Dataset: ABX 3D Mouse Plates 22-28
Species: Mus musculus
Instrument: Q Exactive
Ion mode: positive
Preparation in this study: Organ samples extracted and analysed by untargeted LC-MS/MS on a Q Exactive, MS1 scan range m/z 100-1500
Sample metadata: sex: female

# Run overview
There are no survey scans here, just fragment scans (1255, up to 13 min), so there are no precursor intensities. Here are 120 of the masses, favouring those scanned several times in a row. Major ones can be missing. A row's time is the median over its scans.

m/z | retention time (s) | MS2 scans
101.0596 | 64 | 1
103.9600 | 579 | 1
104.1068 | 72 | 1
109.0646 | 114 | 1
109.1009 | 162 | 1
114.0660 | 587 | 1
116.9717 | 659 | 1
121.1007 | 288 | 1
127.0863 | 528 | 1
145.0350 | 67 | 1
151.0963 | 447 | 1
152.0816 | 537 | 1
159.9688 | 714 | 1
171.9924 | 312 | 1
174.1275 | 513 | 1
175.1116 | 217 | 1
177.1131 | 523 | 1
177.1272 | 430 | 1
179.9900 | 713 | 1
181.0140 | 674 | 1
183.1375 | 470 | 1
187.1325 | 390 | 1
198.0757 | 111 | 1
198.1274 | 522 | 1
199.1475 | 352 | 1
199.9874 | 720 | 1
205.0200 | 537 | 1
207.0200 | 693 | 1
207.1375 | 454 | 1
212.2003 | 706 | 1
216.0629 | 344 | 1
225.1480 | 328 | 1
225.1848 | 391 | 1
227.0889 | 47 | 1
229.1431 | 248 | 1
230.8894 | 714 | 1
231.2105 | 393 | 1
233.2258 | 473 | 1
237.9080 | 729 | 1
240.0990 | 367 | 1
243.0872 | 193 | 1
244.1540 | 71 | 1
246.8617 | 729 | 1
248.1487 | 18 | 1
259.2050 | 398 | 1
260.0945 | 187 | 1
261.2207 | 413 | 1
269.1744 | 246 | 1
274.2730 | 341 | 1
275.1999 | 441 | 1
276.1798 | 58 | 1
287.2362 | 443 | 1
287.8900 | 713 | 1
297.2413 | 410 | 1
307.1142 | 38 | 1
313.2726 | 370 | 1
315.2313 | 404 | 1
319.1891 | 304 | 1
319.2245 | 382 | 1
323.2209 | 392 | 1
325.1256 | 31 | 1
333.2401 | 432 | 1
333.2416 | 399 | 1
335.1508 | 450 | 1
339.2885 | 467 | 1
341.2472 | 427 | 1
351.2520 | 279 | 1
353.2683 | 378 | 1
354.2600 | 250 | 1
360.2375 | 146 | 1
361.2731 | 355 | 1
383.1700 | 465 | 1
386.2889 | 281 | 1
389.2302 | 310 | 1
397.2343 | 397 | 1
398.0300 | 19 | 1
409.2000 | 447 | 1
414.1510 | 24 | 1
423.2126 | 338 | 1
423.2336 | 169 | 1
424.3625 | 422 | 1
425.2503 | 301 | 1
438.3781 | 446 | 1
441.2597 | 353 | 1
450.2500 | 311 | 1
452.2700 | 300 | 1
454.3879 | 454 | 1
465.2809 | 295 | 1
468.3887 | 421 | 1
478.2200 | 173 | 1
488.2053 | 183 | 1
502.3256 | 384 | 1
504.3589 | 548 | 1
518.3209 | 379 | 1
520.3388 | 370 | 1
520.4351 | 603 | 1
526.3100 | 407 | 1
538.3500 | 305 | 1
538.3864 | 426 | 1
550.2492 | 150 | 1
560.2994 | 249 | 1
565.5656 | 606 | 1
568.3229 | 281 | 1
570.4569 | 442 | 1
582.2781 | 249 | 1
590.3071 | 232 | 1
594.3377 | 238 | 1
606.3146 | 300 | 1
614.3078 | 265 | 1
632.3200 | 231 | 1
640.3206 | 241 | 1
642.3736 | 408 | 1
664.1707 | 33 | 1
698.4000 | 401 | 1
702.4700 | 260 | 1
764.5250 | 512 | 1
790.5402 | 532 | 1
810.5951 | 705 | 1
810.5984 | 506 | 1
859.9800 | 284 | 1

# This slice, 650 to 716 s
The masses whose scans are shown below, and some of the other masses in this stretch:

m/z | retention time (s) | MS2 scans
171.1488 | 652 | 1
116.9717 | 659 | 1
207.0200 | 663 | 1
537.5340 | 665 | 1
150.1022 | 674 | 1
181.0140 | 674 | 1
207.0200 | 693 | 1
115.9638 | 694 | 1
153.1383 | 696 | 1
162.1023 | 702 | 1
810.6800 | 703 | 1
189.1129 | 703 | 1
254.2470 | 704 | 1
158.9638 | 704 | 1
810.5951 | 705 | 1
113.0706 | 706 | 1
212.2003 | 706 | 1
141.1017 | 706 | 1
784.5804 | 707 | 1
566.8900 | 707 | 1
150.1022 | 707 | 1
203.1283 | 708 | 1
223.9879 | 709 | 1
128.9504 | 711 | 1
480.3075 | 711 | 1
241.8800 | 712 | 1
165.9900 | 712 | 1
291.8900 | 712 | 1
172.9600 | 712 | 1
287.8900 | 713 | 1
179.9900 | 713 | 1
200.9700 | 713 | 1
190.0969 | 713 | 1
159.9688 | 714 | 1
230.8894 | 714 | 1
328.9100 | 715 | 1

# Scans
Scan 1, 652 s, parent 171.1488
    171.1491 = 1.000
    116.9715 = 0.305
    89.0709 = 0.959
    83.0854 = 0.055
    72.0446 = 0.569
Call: Likely formula C9H18N2O ([M+H]+, ion C9H19N2O+).
Possible structures for C9H18N2O [M+H]+ (probability):
  35% 3-Cyclohexyl-1,1-dimethylurea, CN(C)C(=O)NC1CCCCC1
  65% none of these
Peak formulas, by exact mass:
  72.0446 C3H6NO+ (loss of C6H13N)
  83.0854 C6H11+ (loss of C3H8N2O)
  89.0709 C3H9N2O+ (loss of C6H10)
  171.1491 C9H19N2O+ (precursor)

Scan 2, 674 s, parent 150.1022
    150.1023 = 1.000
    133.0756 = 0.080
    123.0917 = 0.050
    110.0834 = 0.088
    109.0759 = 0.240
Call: Composition C8H12N3+; not identified further.
Peak formulas, by exact mass:
  109.0759 C6H9N2+ (loss of C2H3N)
  123.0917 C7H11N2+ (loss of HCN)
  133.0756 C8H9N2+ (loss of NH3)
  150.1023 C8H12N3+ (precursor)

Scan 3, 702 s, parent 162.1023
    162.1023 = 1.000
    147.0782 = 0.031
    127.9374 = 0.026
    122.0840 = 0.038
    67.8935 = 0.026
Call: Likely formula C9H11N3 ([M+H]+, ion C9H12N3+).
Possible structures (probability):
  29% 5,6-dimethyl-1H-benzimidazol-2-amine, Cc1cc2nc(N)[nH]c2cc1C as [M+H]+
  8% 1,2,5-trimethylimidazo[4,5-c]pyridin-5-ium, Cc1nc2c[n+](C)ccc2n1C as [M]+
  63% none of these
Peak formulas, by exact mass:
  122.0840 C7H10N2+•
  147.0782 C8H9N3+•
  162.1023 C9H12N3+ (precursor)

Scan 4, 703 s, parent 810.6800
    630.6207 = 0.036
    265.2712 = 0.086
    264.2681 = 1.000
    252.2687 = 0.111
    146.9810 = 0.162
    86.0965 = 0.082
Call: hexosylceramide; HexCer 18:1;O2/24:1; C48H91NO8; [M+H]+. Double-bond positions are not determined.
Peak formulas, by exact mass:
  252.2687 C17H34N+
  264.2681 C18H34N+

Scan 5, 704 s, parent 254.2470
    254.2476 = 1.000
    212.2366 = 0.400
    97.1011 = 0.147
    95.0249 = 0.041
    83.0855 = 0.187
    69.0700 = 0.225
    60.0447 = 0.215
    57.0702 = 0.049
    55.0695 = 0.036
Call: Composition C16H32NO+; not identified further.
Peak formulas, by exact mass:
  57.0702 C4H9+ (loss of C12H23NO)
  60.0447 C2H6NO+ (loss of C14H26)
  69.0700 C5H9+ (loss of C11H23NO)
  83.0855 C6H11+ (loss of C10H21NO)
  97.1011 C7H13+ (loss of C9H19NO)
  212.2366 C14H30N+ (loss of C2H2O)
  254.2476 C16H32NO+ (precursor)

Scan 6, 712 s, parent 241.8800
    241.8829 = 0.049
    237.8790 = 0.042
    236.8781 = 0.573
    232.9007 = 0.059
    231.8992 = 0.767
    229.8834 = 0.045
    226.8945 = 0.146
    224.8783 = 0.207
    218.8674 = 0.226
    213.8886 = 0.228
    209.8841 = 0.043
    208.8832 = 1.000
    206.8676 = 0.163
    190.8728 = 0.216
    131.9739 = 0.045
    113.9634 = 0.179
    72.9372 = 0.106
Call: Reads as inorganic or metal-containing ion.

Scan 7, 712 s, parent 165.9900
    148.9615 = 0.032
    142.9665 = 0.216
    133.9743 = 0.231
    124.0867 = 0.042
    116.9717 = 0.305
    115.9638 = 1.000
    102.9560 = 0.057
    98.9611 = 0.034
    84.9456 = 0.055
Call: Reads as inorganic or metal-containing ion.

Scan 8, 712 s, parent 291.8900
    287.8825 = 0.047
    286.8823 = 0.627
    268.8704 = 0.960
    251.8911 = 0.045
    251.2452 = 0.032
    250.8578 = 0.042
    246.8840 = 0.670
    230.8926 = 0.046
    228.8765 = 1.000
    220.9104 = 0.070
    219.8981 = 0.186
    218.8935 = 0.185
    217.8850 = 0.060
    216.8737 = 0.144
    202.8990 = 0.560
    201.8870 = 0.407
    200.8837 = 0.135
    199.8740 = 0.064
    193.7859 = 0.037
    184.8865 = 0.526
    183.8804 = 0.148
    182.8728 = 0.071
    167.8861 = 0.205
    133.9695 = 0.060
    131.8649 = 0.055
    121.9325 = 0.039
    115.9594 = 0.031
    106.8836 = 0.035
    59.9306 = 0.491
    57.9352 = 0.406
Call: Reads as inorganic or metal-containing ion.

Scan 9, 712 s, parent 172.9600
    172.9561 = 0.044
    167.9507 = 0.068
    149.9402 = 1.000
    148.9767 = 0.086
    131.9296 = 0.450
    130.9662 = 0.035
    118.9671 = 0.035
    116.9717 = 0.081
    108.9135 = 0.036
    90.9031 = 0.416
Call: Reads as inorganic or metal-containing ion.

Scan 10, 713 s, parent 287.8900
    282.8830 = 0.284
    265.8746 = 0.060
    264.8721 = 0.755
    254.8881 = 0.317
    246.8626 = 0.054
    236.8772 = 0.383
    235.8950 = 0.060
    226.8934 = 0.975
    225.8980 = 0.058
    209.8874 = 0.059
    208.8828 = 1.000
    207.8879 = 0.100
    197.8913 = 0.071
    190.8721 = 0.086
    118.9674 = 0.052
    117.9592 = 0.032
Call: Reads as inorganic or metal-containing ion.

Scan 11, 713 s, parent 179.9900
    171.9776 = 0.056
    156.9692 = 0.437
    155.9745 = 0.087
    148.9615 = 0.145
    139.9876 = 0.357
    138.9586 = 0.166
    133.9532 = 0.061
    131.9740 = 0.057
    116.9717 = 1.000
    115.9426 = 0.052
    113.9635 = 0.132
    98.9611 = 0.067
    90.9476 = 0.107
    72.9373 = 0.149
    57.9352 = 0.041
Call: Reads as inorganic or metal-containing ion.

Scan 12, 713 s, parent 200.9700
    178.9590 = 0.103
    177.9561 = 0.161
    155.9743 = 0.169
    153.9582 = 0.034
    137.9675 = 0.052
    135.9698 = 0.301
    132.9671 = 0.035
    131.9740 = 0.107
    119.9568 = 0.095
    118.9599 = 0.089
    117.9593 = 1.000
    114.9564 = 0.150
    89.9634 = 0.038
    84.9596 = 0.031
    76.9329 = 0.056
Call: Reads as inorganic or metal-containing ion.

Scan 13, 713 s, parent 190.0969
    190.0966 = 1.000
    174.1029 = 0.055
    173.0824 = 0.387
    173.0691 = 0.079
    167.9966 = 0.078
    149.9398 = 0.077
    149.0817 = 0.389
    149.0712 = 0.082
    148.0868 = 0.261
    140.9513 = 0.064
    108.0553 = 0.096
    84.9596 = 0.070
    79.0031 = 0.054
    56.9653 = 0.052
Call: Composition C10H12N3O+; not identified further. This scan alone may not settle the call.

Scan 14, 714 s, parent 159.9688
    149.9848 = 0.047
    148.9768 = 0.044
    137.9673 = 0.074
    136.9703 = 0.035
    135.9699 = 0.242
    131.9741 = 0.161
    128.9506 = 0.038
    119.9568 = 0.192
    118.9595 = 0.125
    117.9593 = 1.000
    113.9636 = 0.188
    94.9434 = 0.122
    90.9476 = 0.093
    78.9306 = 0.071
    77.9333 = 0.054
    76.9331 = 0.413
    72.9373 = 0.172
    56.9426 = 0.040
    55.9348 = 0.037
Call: Reads as inorganic or metal-containing ion.

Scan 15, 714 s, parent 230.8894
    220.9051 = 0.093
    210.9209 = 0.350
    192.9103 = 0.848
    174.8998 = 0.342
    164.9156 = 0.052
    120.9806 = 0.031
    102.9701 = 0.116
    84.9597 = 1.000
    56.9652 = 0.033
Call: Reads as inorganic or metal-containing ion.

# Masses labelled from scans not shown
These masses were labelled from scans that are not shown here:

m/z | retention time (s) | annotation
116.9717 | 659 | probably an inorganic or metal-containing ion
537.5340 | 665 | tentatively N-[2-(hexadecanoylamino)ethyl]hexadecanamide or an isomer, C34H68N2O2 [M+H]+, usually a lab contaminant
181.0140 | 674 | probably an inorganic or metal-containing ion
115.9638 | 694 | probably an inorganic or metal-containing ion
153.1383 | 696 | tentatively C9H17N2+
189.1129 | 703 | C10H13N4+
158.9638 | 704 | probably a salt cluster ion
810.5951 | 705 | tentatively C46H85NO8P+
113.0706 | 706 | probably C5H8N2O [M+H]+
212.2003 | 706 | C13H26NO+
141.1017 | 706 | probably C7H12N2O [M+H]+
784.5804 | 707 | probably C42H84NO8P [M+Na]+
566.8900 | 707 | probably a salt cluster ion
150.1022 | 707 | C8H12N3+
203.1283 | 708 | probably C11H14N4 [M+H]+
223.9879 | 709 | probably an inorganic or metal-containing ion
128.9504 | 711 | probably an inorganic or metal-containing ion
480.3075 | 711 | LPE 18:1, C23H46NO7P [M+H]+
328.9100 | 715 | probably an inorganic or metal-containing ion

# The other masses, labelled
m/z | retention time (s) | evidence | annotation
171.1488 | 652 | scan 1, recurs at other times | probably C9H18N2O [M+H]+ (perhaps background, or a peak's tail)
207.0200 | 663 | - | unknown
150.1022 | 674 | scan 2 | C8H12N3+
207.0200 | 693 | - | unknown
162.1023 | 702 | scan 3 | probably C9H11N3 [M+H]+
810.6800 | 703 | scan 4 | HexCer 18:1;O2/24:1, C48H91NO8 [M+H]+
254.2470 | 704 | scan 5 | C16H32NO+
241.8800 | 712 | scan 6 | probably an inorganic or metal-containing ion
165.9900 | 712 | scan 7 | probably an inorganic or metal-containing ion
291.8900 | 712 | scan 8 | probably an inorganic or metal-containing ion
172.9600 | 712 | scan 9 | probably an inorganic or metal-containing ion
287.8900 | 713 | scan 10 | probably an inorganic or metal-containing ion
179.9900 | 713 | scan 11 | probably an inorganic or metal-containing ion
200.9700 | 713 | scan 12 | probably an inorganic or metal-containing ion
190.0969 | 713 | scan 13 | probably C10H12N3O+
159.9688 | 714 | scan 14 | probably an inorganic or metal-containing ion
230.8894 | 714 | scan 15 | probably an inorganic or metal-containing ion